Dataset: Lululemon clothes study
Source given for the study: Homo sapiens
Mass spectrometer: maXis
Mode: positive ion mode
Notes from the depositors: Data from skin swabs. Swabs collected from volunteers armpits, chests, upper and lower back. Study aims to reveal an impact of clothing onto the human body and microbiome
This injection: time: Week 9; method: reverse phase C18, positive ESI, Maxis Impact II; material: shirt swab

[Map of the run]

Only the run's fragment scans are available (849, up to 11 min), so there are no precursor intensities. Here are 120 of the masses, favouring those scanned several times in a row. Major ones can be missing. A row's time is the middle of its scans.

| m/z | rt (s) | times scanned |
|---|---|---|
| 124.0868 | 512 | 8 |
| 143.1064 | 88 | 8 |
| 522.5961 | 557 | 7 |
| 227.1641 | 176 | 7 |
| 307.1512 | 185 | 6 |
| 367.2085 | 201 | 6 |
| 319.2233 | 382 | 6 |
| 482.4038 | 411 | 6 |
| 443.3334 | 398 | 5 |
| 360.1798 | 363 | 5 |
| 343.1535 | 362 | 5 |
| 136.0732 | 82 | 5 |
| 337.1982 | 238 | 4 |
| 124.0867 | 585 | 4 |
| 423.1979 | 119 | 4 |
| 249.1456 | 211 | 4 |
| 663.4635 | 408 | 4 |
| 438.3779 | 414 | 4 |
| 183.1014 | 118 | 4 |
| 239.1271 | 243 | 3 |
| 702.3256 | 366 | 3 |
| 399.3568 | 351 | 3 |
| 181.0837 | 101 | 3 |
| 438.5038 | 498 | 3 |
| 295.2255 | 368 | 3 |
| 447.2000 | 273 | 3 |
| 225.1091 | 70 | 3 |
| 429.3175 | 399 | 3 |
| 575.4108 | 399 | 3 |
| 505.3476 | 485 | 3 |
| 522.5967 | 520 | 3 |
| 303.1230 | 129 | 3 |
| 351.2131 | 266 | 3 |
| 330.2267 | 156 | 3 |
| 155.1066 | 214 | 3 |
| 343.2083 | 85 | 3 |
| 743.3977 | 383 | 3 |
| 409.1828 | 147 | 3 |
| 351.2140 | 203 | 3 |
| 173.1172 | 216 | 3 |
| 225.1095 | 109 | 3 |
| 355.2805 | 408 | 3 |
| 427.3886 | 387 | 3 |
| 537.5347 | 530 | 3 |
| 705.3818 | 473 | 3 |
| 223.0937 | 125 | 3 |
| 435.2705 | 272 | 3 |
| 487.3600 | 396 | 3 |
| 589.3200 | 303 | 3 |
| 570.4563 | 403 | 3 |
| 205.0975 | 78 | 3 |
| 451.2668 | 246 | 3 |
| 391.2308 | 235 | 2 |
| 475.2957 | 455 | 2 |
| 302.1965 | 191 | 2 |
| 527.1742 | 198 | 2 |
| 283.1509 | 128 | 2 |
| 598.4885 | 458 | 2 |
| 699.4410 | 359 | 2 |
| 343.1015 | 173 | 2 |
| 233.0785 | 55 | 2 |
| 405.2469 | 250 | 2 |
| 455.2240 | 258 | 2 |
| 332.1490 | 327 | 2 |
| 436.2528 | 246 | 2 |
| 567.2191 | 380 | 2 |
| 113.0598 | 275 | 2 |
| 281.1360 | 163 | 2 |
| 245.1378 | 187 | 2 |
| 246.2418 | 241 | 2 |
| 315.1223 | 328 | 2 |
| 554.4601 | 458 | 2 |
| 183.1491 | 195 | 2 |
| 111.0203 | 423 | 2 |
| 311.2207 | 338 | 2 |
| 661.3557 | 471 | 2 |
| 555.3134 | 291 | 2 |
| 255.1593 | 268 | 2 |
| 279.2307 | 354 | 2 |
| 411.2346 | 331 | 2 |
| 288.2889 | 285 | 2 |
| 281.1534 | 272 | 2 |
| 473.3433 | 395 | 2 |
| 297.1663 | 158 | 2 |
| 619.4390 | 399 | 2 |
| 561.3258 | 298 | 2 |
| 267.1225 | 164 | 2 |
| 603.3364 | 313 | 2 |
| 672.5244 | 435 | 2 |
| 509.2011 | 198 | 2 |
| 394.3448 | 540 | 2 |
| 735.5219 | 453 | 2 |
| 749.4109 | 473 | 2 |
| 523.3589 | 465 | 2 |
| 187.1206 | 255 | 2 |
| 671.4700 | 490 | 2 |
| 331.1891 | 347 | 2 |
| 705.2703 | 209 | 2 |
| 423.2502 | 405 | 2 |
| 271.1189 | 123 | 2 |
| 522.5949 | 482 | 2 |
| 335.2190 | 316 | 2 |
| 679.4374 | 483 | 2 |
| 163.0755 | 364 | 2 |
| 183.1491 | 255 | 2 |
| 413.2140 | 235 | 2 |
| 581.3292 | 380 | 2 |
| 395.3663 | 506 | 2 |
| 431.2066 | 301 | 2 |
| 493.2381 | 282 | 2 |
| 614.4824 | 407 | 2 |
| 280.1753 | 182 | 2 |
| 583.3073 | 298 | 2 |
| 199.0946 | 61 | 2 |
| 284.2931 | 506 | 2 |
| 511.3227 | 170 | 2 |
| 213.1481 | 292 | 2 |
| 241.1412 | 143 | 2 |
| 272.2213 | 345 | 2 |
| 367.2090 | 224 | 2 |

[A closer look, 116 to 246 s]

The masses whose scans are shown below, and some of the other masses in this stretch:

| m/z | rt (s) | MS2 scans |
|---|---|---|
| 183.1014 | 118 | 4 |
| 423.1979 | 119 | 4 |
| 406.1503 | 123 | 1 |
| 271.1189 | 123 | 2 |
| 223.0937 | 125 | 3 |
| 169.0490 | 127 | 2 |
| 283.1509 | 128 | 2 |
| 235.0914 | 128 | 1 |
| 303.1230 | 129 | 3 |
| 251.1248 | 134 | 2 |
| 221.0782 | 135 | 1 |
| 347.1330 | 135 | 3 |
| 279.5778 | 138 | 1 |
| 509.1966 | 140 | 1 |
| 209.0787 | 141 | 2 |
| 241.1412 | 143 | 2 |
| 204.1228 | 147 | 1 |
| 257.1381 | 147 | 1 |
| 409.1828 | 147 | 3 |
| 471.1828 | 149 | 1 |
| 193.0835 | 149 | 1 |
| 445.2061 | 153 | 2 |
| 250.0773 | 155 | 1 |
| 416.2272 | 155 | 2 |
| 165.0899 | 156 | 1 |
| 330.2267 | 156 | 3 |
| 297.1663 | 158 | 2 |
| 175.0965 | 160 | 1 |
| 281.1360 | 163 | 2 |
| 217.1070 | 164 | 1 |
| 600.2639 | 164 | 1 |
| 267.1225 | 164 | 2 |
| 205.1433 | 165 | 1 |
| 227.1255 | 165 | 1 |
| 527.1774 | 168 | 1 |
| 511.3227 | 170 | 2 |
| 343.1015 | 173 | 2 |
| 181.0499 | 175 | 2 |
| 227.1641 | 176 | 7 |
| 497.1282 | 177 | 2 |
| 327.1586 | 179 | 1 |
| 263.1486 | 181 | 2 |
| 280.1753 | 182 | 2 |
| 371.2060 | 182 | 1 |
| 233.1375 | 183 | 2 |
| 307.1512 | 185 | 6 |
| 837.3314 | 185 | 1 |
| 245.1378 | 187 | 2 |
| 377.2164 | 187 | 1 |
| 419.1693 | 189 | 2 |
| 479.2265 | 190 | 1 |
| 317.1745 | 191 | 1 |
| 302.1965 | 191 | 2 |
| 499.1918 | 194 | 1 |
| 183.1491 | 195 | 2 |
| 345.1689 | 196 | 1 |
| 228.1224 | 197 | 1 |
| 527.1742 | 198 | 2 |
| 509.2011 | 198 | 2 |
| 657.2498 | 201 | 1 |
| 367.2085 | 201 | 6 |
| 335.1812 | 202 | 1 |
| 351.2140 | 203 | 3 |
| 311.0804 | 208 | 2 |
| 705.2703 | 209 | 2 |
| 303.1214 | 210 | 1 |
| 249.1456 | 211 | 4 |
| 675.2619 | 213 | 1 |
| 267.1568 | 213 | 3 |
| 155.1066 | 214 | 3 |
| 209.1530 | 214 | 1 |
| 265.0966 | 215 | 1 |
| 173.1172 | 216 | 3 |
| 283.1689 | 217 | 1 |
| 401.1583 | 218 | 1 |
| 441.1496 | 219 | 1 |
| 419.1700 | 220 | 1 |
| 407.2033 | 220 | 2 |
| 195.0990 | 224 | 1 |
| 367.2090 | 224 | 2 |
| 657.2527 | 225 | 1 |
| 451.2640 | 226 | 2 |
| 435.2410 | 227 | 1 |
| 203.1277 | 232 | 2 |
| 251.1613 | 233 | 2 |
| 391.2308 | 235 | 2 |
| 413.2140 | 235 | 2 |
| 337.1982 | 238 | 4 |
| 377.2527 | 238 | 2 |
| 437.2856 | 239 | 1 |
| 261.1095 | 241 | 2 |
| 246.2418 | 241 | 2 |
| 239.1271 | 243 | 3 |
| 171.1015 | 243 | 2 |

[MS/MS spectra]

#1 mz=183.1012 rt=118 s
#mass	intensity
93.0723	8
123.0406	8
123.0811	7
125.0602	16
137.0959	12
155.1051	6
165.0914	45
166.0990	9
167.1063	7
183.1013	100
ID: Ion C10H15O3+, likely [M+H]+ of C10H14O3; structure open.

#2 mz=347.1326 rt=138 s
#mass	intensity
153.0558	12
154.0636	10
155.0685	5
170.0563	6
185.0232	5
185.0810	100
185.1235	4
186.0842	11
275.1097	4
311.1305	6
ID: Assigned product ions: 275.1097 C12H19O7+, 185.0810 C9H13O4+, 155.0685 C8H11O3+, 153.0558 C8H9O3+. Ion C15H23O9+, likely [M+H]+ of C15H22O9; structure open. Likely class: Organooxygen compounds.

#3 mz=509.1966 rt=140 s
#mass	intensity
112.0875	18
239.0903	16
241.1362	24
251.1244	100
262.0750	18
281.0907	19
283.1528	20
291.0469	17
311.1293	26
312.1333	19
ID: Ranked ion formulas (unconfirmed): C20H33N2O13+ 0.12.

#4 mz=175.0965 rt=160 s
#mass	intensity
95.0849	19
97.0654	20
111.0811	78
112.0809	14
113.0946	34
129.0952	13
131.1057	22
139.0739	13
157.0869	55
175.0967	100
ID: Fragment formulas: 157.0869 C8H13O3+, 131.1057 C7H15O2+, 113.0946 C7H13O+, 111.0811 C7H11O+, 97.0654 C6H9O+, 95.0849 C7H11+. Ion formula C8H15O4+; adduct and structure open.

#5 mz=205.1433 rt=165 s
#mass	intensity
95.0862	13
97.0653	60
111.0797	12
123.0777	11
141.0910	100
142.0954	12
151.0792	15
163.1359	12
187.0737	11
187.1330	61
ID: Ion C10H21O4+, likely [M+H]+ of C10H20O4; structure open.

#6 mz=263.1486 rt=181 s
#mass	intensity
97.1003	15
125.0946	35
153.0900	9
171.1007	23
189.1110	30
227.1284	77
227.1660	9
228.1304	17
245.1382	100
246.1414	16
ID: Ion C12H23O6+, likely [M+H]+ of C12H22O6; structure open.

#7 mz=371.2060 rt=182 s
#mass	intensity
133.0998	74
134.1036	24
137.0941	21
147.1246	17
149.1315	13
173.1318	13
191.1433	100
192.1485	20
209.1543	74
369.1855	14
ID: Ion formula C19H31O7+; adduct and structure open.

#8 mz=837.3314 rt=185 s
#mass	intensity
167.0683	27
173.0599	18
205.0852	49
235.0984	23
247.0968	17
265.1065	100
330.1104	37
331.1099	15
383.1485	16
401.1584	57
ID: Fragment formulas: 265.1065 C14H17O5+, 235.0984 C13H15O4+, 205.0852 C12H13O3+. Ion formula C44H53O16+; adduct and structure open.

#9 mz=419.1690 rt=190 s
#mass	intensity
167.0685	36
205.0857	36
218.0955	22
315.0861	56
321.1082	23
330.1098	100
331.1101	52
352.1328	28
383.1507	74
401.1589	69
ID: [M+H]+ of C22H26O8; a weak lead is syringaresinol, COc1cc(C2OCC3C(c4cc(OC)c(O)c(OC)c4)OCC23)cc(OC)c1O or something close to it.

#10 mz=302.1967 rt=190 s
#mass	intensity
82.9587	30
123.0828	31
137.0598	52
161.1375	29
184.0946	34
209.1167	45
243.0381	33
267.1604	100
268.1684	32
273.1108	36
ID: Best ion formula, uncertain: C15H28NO5+. Much of the strong signal is not assigned to this ion.

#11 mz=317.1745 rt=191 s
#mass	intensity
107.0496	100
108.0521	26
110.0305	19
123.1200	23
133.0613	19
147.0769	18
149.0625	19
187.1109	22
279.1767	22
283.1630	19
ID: Fragment formulas: 187.1109 C13H15O+, 107.0496 C7H7O+. Best ion formula, uncertain: C19H25O4+. Much of the strong signal is not assigned to this ion.

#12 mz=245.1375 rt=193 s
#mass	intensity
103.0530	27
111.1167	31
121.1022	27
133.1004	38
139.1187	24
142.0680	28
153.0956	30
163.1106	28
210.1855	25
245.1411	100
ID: Ion formula C12H21O5+; adduct and structure open. A better scan would help confirm this.

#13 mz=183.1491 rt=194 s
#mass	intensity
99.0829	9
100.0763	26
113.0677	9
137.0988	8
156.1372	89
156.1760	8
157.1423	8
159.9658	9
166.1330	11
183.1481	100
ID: Ion C10H19N2O+, likely [M+H]+ of C10H18N2O; structure open. A better scan would help confirm this.

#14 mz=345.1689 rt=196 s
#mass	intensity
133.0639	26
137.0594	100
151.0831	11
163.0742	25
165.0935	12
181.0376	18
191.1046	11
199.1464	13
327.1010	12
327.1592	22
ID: Ion formula C20H25O5+; adduct and structure open.

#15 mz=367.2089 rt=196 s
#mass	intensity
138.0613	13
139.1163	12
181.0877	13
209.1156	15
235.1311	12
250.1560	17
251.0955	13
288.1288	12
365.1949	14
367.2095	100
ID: Ion formula C18H32NaO6+; adduct and structure open. Another ion of the same compound would help confirm this.

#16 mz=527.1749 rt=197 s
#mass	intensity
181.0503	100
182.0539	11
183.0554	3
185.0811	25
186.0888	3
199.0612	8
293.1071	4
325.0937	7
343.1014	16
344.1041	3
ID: Peaks explained: 343.1014 C15H19O9+, 185.0811 C9H13O4+, 181.0503 C9H9O4+. [M+H]+ of C24H30O13; a weak lead is COc1cc(C(=O)OCC2OC(Oc3cc(OC)c(OC)c(OC)c3)C(O)C(O)C2O)cc(OC)c1O or something close to it. Likely class: Tannins.
Possible structures for C24H30O13 [M+H]+ (probability):
COc1cc(C(=O)OCC2OC(Oc3cc(OC)c(OC)c(OC)c3)C(O)C(O)C2O)cc(OC)c1O, p=12%
COc1cc(OC)c(OC2OC(COC(=O)c3cc(OC)c(O)c(OC)c3)C(O)C(O)C2O)c(OC)c1 (in silico), p=4%
other, p=84%

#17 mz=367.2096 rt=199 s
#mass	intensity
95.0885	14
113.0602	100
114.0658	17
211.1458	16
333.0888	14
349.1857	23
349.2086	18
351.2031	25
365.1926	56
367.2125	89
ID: Best ion formula, uncertain: C18H32NaO6+. Another ion of the same compound would help confirm this.

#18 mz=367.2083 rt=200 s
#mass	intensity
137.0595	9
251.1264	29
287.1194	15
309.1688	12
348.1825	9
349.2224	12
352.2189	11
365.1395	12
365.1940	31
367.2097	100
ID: Best ion formula, uncertain: C18H32NaO6+. Another ion of the same compound would help confirm this.

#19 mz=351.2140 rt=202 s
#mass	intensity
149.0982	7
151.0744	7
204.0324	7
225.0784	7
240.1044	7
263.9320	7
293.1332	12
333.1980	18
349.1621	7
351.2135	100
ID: Best ion formula, uncertain: C20H31O5+. A better scan would help confirm this.

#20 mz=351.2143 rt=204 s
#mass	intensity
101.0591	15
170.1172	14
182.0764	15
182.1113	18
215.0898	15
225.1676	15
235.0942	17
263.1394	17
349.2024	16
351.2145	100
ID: Best ion formula, uncertain: C20H31O5+. A better scan would help confirm this.

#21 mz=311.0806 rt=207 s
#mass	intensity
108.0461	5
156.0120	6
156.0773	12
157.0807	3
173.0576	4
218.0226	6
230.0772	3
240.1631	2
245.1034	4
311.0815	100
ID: [M+H]+ of C12H14N4O4S, probably Sulfadimethoxine, COc1cc(NS(=O)(=O)c2ccc(N)cc2)nc(OC)n1.
Possible structures for C12H14N4O4S [M+H]+ (probability):
Sulfadimethoxine, COc1cc(NS(=O)(=O)c2ccc(N)cc2)nc(OC)n1, p=74%
sulphamoprine, COc1cc(OC)nc(NS(=O)(=O)c2ccc(N)cc2)n1, p=15%
Sulfadoxine, COc1ncnc(NS(=O)(=O)c2ccc(N)cc2)c1OC, p=6%
other, p=5%

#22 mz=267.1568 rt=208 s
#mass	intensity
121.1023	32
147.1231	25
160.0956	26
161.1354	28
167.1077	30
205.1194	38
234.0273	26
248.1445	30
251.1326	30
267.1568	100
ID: Best ion formula, uncertain: C15H23O4+. A better scan would help confirm this. Much of the strong signal is not assigned to this ion.

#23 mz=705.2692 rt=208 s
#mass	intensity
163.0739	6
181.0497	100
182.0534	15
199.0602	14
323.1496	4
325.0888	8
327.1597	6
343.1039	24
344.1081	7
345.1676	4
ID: Ion C35H45O15+, likely [M+H]+ of C35H44O15; structure open.
Possible structures for C35H44O15 [M+H]+ (probability):
COc1cc(CC(CO)C(CO)Cc2ccc(OC3OC(COC(=O)c4cc(OC)c(O)c(OC)c4)C(O)C(O)C3O)c(OC)c2)ccc1O (in silico), p=16%
other, p=84%

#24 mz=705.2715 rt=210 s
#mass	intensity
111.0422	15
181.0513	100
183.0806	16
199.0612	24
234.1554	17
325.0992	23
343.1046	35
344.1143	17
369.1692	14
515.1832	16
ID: Ion C35H45O15+, likely [M+H]+ of C35H44O15; structure open. Likely class: Lignan glycosides. A better scan would help confirm this.
Possible structures for C35H44O15 [M+H]+ (probability):
COc1cc(CC(CO)C(CO)Cc2ccc(OC3OC(COC(=O)c4cc(OC)c(O)c(OC)c4)C(O)C(O)C3O)c(OC)c2)ccc1O (in silico), p=14%
other, p=86%

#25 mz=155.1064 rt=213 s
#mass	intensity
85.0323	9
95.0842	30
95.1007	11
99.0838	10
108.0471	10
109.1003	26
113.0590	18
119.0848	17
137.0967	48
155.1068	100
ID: Ion C9H15O2+, likely [M+H]+ of C9H14O2; structure open.
Possible structures for C9H14O2 [M+H]+ (probability):
Octahydrocoumarin, trans-(-)-, O=C1CCC2CCCCC2O1, p=17%
7-ethyl-5-methyl-6,8-dioxabicyclo[3.2.1]oct-3-ene, CCC1OC2(C)C=CCC1O2, p=5%
6-but-3-enyloxan-2-one, C=CCCC1CCCC(=O)O1, p=4%
5-[(Z)-pent-2-enyl]oxolan-2-one, CCC=CCC1CCC(=O)O1, p=3%
other, p=71%

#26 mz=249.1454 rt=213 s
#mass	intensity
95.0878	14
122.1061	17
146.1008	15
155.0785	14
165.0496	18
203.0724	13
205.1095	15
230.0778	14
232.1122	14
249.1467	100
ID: Best ion formula, uncertain: C13H22NaO3+. Another ion of the same compound would help confirm this.

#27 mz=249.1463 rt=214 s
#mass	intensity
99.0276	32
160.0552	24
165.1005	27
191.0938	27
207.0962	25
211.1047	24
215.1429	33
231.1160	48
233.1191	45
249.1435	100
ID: Best ion formula, uncertain: C13H22NaO3+. Another ion of the same compound would help confirm this. Much of the strong signal is not assigned to this ion.

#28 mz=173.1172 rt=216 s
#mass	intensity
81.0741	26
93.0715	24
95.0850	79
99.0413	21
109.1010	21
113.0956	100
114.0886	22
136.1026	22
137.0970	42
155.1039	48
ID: Ion C9H17O3+, likely [M+H]+ of C9H16O3; structure open. A better scan would help confirm this.

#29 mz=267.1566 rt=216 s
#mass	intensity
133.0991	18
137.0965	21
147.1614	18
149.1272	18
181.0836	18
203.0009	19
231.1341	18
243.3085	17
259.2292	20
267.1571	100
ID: Best ion formula, uncertain: C15H23O4+. A better scan would help confirm this. Much of the strong signal is not assigned to this ion.

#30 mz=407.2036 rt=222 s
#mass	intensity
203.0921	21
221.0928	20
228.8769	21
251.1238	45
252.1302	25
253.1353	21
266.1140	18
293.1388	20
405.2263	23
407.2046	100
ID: Best ion formula, uncertain: C20H32NaO7+. The call may need more than this one scan.

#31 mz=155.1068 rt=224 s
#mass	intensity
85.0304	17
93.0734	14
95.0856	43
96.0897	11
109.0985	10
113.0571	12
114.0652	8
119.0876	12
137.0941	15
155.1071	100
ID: Appears at about the same time as scan 28, and together they fit one molecule, C9H16O3, as [M+H]+ there and [M+H-H2O]+ here. The ion is then C9H15O2+.

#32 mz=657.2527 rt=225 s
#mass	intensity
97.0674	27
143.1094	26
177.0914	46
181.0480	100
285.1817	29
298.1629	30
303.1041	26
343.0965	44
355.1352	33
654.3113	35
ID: Best ion formula, uncertain: C34H41O13+. A better scan would help confirm this.

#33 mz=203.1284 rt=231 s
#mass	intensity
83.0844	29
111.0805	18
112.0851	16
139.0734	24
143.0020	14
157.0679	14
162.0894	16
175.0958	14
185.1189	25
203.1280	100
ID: Ion formula C10H19O4+; adduct and structure open. A better scan would help confirm this.

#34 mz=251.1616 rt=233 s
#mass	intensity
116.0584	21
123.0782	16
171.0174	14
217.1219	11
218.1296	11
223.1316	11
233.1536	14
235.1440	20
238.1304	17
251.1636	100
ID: Ion formula C15H23O3+; adduct and structure open. A better scan would help confirm this.

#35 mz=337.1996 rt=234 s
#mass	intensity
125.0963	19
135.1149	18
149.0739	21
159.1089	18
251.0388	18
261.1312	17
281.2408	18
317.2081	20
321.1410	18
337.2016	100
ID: Best ion formula, uncertain: C15H25N6O3+. A better scan would help confirm this.

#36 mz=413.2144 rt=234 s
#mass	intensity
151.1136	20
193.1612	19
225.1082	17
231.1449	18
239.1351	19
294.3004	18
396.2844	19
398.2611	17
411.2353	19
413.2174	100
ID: Ion formula C19H34NaO8+; adduct and structure open. Another ion of the same compound would help confirm this. Much of the strong signal is not assigned to this ion.

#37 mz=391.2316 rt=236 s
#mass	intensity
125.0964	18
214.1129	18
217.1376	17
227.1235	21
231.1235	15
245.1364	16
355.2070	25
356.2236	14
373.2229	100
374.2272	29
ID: Best ion formula, uncertain: C19H35O8+.

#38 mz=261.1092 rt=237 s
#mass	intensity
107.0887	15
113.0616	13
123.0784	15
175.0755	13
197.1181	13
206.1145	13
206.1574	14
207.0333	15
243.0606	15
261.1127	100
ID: Best ion formula, uncertain: C13H18NaO4+. Another ion of the same compound would help confirm this.

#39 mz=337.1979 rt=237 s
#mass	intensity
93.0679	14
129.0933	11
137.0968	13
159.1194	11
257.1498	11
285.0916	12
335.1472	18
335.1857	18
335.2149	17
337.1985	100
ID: Best ion formula, uncertain: C15H25N6O3+. A better scan would help confirm this.

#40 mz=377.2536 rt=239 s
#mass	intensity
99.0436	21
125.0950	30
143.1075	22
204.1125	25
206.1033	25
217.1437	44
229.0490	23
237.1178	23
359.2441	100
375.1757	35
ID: Ion formula C19H37O7+; adduct and structure open. A better scan would help confirm this. Much of the strong signal is not assigned to this ion.

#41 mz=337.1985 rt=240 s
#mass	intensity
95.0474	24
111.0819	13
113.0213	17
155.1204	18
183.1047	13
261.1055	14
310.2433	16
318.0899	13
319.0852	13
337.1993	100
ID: Best ion formula, uncertain: C15H25N6O3+. A better scan would help confirm this.

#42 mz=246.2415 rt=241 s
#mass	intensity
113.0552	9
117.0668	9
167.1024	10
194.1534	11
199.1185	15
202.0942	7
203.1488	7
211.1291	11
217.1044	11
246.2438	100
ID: Best ion formula, uncertain: C14H32NO2+. A better scan would help confirm this.

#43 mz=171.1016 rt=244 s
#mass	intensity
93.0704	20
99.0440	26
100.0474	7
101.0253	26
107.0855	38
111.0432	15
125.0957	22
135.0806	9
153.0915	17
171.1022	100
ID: Ion formula C9H15O3+; adduct and structure open.

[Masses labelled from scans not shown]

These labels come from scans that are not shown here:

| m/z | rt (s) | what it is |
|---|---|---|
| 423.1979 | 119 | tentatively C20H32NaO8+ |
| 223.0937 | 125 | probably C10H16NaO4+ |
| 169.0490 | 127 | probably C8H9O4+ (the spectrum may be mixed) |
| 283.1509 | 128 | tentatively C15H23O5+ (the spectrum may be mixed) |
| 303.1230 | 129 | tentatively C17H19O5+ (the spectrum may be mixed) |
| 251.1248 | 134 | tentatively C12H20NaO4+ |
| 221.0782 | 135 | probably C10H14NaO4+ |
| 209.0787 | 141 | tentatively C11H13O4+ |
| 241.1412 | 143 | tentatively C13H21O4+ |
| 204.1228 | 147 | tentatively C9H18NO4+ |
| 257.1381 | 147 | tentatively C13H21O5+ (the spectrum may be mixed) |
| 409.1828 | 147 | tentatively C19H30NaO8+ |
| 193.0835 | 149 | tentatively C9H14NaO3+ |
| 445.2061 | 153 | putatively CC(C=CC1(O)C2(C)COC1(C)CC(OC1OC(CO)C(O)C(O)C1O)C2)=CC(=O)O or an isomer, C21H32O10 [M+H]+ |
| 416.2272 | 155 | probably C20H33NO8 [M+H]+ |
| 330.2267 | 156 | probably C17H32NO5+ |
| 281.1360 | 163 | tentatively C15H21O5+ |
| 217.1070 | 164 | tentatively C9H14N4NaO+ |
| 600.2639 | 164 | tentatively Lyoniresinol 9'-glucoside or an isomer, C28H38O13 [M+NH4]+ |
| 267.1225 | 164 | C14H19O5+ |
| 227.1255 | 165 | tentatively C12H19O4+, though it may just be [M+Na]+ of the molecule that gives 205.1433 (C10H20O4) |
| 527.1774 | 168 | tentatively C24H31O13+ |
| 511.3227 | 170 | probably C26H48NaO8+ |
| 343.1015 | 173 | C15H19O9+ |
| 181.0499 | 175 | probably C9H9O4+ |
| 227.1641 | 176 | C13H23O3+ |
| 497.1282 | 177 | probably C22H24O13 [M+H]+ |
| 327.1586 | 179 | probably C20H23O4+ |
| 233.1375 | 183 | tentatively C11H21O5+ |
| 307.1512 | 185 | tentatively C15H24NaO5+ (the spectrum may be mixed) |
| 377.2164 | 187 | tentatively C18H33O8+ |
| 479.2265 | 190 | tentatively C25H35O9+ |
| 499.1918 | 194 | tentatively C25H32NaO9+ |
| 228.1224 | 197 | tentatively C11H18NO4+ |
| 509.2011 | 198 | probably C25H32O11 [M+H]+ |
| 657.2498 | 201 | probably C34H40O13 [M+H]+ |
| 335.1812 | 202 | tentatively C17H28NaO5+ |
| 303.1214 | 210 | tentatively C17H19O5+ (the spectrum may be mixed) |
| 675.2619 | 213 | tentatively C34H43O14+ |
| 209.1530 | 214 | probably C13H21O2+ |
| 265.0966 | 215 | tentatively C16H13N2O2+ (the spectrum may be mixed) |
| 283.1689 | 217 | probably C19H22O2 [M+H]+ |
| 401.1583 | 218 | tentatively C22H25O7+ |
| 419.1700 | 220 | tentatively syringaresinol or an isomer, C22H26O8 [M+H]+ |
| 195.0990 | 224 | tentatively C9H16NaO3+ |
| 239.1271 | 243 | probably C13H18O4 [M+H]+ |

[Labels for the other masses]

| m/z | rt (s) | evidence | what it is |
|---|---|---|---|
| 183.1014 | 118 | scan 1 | probably C10H14O3 [M+H]+ |
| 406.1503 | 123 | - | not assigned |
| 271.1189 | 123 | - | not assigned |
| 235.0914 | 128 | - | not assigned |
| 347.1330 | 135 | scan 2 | probably C15H22O9 [M+H]+ |
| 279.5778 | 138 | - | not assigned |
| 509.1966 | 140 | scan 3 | not assigned |
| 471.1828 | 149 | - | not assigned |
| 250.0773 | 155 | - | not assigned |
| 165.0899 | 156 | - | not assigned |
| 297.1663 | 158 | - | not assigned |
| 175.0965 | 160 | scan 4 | C8H15O4+ |
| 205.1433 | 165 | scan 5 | probably C10H20O4 [M+H]+ |
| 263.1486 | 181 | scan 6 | probably C12H22O6 [M+H]+ |
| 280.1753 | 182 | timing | probably [M+NH4]+ of the molecule that gives 263.1486 (C12H22O6) |
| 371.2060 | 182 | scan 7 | C19H31O7+ |
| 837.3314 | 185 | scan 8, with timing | probably [2M+H]+ of the molecule that gives 419.1693 (tentatively syringaresinol or an isomer) |
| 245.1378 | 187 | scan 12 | probably C12H21O5+ |
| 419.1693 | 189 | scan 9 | tentatively syringaresinol or an isomer, C22H26O8 [M+H]+ |
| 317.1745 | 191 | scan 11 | tentatively C19H25O4+ (the spectrum may be mixed) |
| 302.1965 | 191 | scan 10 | tentatively C15H28NO5+ (the spectrum may be mixed) |
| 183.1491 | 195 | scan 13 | probably C10H18N2O [M+H]+ |
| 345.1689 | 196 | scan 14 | C20H25O5+ |
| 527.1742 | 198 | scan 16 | tentatively COc1cc(C(=O)OCC2OC(Oc3cc(OC)c(OC)c(OC)c3)C(O)C(O)C2O)cc(OC)c1O or an isomer, C24H30O13 [M+H]+ |
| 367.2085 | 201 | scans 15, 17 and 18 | probably C18H32NaO6+ |
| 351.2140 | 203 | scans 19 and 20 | tentatively C20H31O5+ |
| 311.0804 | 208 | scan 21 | likely Sulfadimethoxine, C12H14N4O4S [M+H]+, often an added standard |
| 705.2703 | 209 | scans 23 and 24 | probably C35H44O15 [M+H]+ |
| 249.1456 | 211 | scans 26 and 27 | tentatively C13H22NaO3+ |
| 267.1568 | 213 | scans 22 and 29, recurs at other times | tentatively C15H23O4+ (the spectrum may be mixed) (perhaps background, or a peak's tail) |
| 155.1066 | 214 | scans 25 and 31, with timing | probably [M+H-H2O]+ of the molecule that gives 173.1172 (C9H16O3) |
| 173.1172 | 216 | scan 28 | probably C9H16O3 [M+H]+ |
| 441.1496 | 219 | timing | probably [M+Na]+ of the molecule that gives 419.1700 (tentatively syringaresinol or an isomer) |
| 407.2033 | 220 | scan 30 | tentatively C20H32NaO7+ |
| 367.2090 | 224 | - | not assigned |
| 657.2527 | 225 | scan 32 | tentatively C34H41O13+ |
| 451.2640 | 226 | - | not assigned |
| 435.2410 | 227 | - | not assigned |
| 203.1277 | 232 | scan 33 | probably C10H19O4+ |
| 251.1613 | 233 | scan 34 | probably C15H23O3+ |
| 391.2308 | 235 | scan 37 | tentatively C19H35O8+ |
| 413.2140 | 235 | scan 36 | probably C19H34NaO8+ (the spectrum may be mixed) |
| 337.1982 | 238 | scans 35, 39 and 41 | tentatively C15H25N6O3+ |
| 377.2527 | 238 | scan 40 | probably C19H37O7+ (the spectrum may be mixed) |
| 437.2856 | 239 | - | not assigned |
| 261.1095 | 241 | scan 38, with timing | probably [M+Na]+ of the molecule that gives 239.1271 (C13H18O4) |
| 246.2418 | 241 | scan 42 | tentatively C14H32NO2+ |
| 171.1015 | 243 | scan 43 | C9H15O3+ |

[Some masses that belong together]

- At 181 s, 2 masses probably come from one molecule, C12H22O6: 263.1486 [M+H]+ and 280.1753 [M+NH4]+.
- At 189 s, 2 masses probably come from one molecule, tentatively syringaresinol or an isomer (C22H26O8): 419.1693 [M+H]+ and 837.3314 [2M+H]+.
- At 216 s, 2 masses probably come from one molecule, C9H16O3: 173.1172 [M+H]+ and 155.1066 [M+H-H2O]+.
- At 220 s, 2 masses probably come from one molecule, tentatively syringaresinol or an isomer (C22H26O8): 419.1700 [M+H]+ and 441.1496 [M+Na]+.
- At 243 s, 2 masses probably come from one molecule, C13H18O4: 239.1271 [M+H]+ and 261.1095 [M+Na]+.